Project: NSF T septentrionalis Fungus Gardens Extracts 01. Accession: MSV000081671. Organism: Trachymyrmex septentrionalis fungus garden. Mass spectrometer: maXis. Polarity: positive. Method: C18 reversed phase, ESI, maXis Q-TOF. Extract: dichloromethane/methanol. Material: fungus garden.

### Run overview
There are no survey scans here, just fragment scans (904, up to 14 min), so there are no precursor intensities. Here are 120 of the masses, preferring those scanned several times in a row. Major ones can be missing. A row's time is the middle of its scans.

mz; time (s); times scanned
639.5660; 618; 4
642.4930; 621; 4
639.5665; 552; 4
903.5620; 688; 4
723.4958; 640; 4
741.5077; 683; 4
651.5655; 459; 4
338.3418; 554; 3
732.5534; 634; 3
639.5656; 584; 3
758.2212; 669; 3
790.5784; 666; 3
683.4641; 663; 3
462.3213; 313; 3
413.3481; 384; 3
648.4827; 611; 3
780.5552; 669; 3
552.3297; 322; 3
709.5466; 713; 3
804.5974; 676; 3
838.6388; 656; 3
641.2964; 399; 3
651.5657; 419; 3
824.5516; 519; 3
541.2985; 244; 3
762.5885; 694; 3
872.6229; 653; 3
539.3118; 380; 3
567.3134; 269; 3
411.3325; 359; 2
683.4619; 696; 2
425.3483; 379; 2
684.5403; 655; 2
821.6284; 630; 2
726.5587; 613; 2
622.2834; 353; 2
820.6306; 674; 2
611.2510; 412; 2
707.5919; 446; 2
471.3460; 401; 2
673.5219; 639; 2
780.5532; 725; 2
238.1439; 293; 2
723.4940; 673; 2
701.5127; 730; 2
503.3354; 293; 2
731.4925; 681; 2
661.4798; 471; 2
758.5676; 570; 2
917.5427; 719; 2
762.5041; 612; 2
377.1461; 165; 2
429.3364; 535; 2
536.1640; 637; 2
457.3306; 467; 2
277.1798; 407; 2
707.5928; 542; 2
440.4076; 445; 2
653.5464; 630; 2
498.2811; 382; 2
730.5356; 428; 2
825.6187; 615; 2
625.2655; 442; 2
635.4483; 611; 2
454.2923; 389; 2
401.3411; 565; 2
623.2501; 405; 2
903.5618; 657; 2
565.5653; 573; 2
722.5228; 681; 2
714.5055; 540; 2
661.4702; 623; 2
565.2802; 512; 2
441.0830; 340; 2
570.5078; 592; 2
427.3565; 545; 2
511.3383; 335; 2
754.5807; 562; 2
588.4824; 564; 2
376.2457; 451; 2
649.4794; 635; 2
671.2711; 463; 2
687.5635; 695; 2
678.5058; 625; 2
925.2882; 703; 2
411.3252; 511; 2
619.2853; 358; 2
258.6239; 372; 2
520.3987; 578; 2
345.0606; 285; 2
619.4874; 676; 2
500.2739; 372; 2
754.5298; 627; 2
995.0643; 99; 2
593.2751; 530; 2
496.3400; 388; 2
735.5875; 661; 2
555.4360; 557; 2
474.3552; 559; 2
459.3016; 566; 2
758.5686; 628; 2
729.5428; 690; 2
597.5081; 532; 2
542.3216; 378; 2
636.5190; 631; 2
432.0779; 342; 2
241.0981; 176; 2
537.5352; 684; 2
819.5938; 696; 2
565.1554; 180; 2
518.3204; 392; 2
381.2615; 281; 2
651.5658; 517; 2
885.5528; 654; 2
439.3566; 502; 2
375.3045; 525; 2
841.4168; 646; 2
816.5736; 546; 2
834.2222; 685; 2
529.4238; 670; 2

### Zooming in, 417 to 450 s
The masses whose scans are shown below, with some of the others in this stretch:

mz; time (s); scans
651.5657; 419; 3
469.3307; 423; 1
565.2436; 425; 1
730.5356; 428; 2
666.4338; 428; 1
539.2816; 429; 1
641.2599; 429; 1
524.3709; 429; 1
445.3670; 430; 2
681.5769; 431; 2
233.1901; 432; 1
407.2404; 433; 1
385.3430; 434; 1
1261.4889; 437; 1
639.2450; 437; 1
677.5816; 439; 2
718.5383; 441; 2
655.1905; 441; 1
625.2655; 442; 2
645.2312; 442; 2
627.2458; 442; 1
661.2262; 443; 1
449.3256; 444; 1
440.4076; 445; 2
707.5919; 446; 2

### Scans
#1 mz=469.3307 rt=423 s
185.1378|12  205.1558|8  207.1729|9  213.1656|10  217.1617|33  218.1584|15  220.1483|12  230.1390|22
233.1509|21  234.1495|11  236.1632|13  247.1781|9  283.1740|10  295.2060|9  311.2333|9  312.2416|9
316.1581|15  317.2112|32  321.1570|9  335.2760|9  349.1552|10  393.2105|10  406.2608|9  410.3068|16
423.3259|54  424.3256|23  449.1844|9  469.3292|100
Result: Ion formula C30H45O4+; adduct and structure open. Some main peaks are unassigned, so the spectrum may be mixed.

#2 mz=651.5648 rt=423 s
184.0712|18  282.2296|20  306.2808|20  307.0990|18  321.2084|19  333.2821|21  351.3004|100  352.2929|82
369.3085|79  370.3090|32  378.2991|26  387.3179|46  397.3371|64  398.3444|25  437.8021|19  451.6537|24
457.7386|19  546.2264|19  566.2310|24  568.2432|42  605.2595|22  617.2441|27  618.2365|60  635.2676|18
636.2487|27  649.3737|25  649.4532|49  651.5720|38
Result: Best ion formula, uncertain: C39H75N2O5+. A better scan would help confirm this. Some main peaks are unassigned, so the spectrum may be mixed.

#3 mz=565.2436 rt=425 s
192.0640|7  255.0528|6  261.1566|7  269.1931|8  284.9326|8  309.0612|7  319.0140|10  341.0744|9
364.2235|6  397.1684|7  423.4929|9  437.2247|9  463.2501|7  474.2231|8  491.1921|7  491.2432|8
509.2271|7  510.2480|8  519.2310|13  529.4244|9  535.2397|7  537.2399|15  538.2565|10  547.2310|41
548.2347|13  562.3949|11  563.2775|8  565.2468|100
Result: C33H33N4O5+; most likely C33H32N4O5 as [M+H]+. No structure assigned.

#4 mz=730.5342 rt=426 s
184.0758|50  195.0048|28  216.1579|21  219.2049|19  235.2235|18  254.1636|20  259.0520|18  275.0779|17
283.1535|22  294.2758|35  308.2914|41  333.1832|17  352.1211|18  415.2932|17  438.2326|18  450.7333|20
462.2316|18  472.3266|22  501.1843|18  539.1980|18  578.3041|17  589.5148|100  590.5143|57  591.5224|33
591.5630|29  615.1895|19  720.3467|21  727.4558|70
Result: Ion formula C40H77NO8P+; adduct and structure open. A better scan would help confirm this.

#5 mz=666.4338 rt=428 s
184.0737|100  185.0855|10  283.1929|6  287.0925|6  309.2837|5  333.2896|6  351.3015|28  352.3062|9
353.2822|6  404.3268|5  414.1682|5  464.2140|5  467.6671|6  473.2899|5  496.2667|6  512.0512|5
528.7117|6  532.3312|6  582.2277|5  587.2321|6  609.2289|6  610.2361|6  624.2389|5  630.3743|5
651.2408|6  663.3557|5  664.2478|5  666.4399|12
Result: C33H65NO10P+; most likely C33H64NO10P as [M+H]+. No structure assigned.
Peak formulas, by exact mass: 184.0737 C5H15NO4P+ | 287.0925 C16H15O5+ | 351.3015 C19H44O3P+ | 404.3268 C22H47NO3P+ | 496.2667 C22H43NO9P+ | 666.4399 precursor

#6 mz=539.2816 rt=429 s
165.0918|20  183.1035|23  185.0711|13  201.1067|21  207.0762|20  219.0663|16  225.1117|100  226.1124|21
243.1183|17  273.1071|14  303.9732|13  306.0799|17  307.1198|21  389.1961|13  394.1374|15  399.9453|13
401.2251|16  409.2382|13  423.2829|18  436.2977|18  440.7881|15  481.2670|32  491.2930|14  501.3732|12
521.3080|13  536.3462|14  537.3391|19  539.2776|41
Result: Best ion formula, uncertain: C26H44NaO10+. A better scan would help confirm this.

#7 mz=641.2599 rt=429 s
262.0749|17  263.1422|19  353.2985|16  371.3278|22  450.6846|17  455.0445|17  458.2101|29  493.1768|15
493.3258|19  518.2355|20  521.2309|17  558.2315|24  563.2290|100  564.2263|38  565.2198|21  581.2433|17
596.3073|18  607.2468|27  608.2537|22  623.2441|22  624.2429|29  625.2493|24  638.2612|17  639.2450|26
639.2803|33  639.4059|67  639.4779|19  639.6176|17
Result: Best ion formula, uncertain: C35H37N4O8+.

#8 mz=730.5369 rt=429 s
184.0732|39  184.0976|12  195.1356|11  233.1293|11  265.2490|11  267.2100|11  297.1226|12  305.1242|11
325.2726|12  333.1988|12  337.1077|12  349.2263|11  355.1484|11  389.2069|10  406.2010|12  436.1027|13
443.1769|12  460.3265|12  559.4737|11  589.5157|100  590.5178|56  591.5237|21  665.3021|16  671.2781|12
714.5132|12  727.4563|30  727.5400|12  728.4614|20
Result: Ion formula C40H77NO8P+; adduct and structure open.
Peak formulas, by exact mass: 184.0732 C5H15NO4P+ | 184.0976 C9H14NO3+ | 233.1293 C11H22O3P+ | 267.2100 C20H27+ | 325.2726 C20H37O3+ | 389.2069 C19H34O6P+ | 589.5157 C38H69O4+

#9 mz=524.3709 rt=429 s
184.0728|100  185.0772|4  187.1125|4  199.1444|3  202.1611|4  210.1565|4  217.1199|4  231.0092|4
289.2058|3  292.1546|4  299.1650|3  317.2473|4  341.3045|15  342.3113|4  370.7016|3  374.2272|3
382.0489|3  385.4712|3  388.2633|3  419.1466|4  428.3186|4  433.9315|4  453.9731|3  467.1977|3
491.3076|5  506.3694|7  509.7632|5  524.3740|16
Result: Ion formula C26H55NO7P+; adduct and structure open.
Peak formulas, by exact mass: 184.0728 C5H15NO4P+ | 187.1125 C13H15O+ | 341.3045 C21H41O3+ | 524.3740 precursor

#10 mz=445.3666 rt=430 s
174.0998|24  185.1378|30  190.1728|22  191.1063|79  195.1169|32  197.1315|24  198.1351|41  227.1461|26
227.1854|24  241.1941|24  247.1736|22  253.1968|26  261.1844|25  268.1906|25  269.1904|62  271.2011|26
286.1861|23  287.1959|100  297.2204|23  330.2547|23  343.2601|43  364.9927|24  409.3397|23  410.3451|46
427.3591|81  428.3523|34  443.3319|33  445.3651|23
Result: Best ion formula, uncertain: C29H49O3+. Some main peaks are unassigned, so the spectrum may be mixed.

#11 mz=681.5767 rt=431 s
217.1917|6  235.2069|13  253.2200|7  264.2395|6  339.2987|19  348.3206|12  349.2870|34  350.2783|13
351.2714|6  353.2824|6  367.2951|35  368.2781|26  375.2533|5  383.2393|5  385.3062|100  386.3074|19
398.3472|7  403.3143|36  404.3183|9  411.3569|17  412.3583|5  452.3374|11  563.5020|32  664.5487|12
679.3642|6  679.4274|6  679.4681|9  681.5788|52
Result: C40H77N2O6+; most likely C40H76N2O6 as [M+H]+. No structure assigned. Class: Carboxylic acids and derivatives.
Peak formulas, by exact mass: 217.1917 C11H25N2O2+ | 339.2987 C20H39N2O2+ | 349.2870 C26H37+ | 353.2824 C25H37O+ | 367.2951 C21H39N2O3+ | 368.2781 C21H38NO4+ | 385.3062 C21H41N2O4+ | 411.3569 C24H47N2O3+ | 452.3374 C26H46NO5+ | 563.5020 C36H67O4+ | 664.5487 C40H74NO6+ (loss of NH3) | 681.5788 precursor

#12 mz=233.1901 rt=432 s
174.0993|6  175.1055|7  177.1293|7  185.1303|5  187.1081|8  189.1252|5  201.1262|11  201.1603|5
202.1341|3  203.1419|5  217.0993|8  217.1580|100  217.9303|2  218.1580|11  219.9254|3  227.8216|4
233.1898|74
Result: Best ion formula, uncertain: C16H25O+.
Peak formulas, by exact mass: 203.1419 C14H19O+ (loss of C2H6) | 217.1580 C15H21O+ (loss of CH4) | 233.1898 precursor

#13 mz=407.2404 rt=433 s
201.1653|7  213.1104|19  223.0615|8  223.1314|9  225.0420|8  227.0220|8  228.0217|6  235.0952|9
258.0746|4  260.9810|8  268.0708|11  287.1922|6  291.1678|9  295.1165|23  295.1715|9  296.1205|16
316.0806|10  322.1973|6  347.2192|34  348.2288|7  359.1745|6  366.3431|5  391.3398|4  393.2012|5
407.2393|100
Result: Best ion formula, uncertain: C21H36NaO6+.

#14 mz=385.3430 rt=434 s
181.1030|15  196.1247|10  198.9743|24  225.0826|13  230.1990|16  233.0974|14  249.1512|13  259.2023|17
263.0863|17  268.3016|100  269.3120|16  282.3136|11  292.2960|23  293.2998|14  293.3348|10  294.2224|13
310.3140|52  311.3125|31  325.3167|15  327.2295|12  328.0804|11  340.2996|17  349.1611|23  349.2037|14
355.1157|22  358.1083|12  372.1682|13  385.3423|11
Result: Best ion formula, uncertain: C22H45N2O3+. A better scan would help confirm this. Some main peaks are unassigned, so the spectrum may be mixed.

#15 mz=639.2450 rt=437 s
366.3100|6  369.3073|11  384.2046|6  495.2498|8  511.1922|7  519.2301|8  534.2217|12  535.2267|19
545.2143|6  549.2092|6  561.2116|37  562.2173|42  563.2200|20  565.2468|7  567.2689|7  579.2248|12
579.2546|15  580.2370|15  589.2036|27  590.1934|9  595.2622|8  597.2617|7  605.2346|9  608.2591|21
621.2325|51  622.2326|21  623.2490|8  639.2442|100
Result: Ion formula C35H35N4O8+; adduct and structure open.
Peak formulas, by exact mass: 384.2046 C22H28N2O4+• | 495.2498 C31H33N3O3+• | 511.1922 C26H29N3O8+• | 534.2217 C29H32N3O7+ | 545.2143 C32H33O8+ (loss of C3H2N4) | 549.2092 C29H31N3O8+• | 561.2116 C33H29N4O5+ (loss of C2H6O3) | 562.2173 C30H32N3O8+ (loss of C5H3N) | 565.2468 C33H33N4O5+ (loss of C2H2O3) | 579.2248 C33H31N4O6+ (loss of C2H4O2) | 590.1934 C34H28N3O7+ | 621.2325 C35H33N4O7+ (loss of H2O) | 639.2442 precursor

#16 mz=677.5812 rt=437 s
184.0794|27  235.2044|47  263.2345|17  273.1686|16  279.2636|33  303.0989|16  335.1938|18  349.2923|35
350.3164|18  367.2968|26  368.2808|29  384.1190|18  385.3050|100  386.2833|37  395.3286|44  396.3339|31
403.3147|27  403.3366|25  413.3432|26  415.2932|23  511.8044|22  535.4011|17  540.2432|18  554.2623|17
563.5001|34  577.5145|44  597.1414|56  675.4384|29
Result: Best ion formula, uncertain: C41H77N2O5+. A better scan would help confirm this.

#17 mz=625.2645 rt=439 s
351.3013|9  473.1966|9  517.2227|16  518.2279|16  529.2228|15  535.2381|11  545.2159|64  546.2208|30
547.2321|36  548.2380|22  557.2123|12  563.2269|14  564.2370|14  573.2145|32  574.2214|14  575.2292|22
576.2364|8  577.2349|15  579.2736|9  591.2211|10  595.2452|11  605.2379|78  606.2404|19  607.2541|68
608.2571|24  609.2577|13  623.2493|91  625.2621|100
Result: Ion formula C35H37N4O7+; adduct and structure open. A better scan would help confirm this.
Peak formulas, by exact mass: 518.2279 C29H32N3O6+ | 545.2159 C33H29N4O4+ | 547.2321 C33H31N4O4+ (loss of C2H6O3) | 548.2380 C30H34N3O7+ (loss of C5H3N) | 563.2269 C33H31N4O5+ (loss of C2H6O2) | 573.2145 C34H29N4O5+ | 574.2214 C34H30N4O5+• | 575.2292 C34H31N4O5+ | 591.2211 C34H31N4O6+ | 607.2541 C35H35N4O6+ (loss of H2O) | 625.2621 precursor

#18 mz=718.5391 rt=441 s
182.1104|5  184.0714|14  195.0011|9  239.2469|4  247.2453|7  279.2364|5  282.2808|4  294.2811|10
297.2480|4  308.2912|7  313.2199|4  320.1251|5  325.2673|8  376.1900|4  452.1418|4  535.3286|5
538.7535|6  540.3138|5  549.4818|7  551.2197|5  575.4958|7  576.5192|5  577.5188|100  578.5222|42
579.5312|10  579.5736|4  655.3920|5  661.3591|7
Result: Ion formula C39H77NO8P+; adduct and structure open.
Peak formulas, by exact mass: 320.1251 C13H23NO6P+ | 577.5188 C37H69O4+

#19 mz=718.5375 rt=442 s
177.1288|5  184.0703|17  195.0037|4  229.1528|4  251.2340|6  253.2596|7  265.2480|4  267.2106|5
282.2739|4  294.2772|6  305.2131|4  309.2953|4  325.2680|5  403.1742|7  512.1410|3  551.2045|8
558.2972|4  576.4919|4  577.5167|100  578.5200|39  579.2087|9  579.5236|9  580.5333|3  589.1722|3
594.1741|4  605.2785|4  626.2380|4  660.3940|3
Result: Ion formula C39H77NO8P+; adduct and structure open.
Peak formulas, by exact mass: 267.2106 C20H27+ | 577.5167 C37H69O4+

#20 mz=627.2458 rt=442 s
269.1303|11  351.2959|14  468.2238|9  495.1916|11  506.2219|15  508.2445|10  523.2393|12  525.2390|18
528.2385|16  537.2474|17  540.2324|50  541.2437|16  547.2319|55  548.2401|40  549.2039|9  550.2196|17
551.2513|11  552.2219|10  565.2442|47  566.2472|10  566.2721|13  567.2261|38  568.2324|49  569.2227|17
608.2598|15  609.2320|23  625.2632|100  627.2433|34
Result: Best ion formula, uncertain: C34H35N4O8+. A better scan would help confirm this.

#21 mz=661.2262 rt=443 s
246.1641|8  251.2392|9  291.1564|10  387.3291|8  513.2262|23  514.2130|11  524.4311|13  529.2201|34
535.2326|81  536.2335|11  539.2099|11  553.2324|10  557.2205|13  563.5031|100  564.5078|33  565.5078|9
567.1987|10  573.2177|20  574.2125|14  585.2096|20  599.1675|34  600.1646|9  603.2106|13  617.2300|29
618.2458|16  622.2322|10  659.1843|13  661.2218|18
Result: Best ion formula, uncertain: C35H34N4NaO8+. This ion alone may not settle the call.

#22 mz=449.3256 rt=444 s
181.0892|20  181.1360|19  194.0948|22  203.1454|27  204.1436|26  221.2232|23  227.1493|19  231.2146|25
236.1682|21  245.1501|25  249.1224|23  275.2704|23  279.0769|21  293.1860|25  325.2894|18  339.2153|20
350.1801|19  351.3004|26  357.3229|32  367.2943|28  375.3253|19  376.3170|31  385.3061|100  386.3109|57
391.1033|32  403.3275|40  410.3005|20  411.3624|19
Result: Best ion formula, uncertain: C27H45O5+. Some main peaks are unassigned, so the spectrum may be mixed.

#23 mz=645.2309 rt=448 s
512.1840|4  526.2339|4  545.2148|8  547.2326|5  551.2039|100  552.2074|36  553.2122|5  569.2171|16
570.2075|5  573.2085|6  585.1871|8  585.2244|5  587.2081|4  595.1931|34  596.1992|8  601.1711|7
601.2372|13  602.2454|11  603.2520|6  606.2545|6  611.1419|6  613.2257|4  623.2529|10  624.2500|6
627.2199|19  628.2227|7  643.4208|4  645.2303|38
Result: Best ion formula, uncertain: C35H34N4NaO7+. This ion alone may not settle the call.
Peak formulas, by exact mass: 545.2148 C31H30N4NaO4+ | 573.2085 C32H30N4NaO5+ (loss of C3H4O2) | 601.1711 C32H26N4NaO7+ (loss of C3H8) | 627.2199 C35H32N4NaO6+ (loss of H2O) | 645.2303 precursor

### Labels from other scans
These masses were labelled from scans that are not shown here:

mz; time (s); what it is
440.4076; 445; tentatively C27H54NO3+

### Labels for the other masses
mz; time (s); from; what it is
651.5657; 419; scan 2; tentatively C39H75N2O5+ (the spectrum may be mixed)
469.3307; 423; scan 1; probably C30H45O4+ (the spectrum may be mixed)
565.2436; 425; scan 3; probably C33H32N4O5 [M+H]+
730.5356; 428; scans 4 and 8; probably C40H77NO8P+
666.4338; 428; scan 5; probably C33H64NO10P [M+H]+
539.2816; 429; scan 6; tentatively C26H44NaO10+
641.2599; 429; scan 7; tentatively C35H37N4O8+
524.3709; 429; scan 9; C26H55NO7P+
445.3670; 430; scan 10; tentatively C29H49O3+ (the spectrum may be mixed)
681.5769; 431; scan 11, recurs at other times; probably C40H76N2O6 [M+H]+ (perhaps background, or a peak's tail)
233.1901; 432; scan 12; tentatively C16H25O+
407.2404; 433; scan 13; tentatively C21H36NaO6+
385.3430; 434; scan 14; tentatively C22H45N2O3+ (the spectrum may be mixed)
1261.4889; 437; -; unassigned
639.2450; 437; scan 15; C35H35N4O8+
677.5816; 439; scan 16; tentatively C41H77N2O5+
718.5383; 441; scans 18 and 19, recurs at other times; C39H77NO8P+ (perhaps background, or a peak's tail)
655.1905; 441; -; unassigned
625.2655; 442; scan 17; probably C35H37N4O7+
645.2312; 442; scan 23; tentatively C35H34N4NaO7+
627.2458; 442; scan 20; tentatively C34H35N4O8+
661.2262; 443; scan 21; tentatively C35H34N4NaO8+
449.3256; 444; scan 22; tentatively C27H45O5+ (the spectrum may be mixed)
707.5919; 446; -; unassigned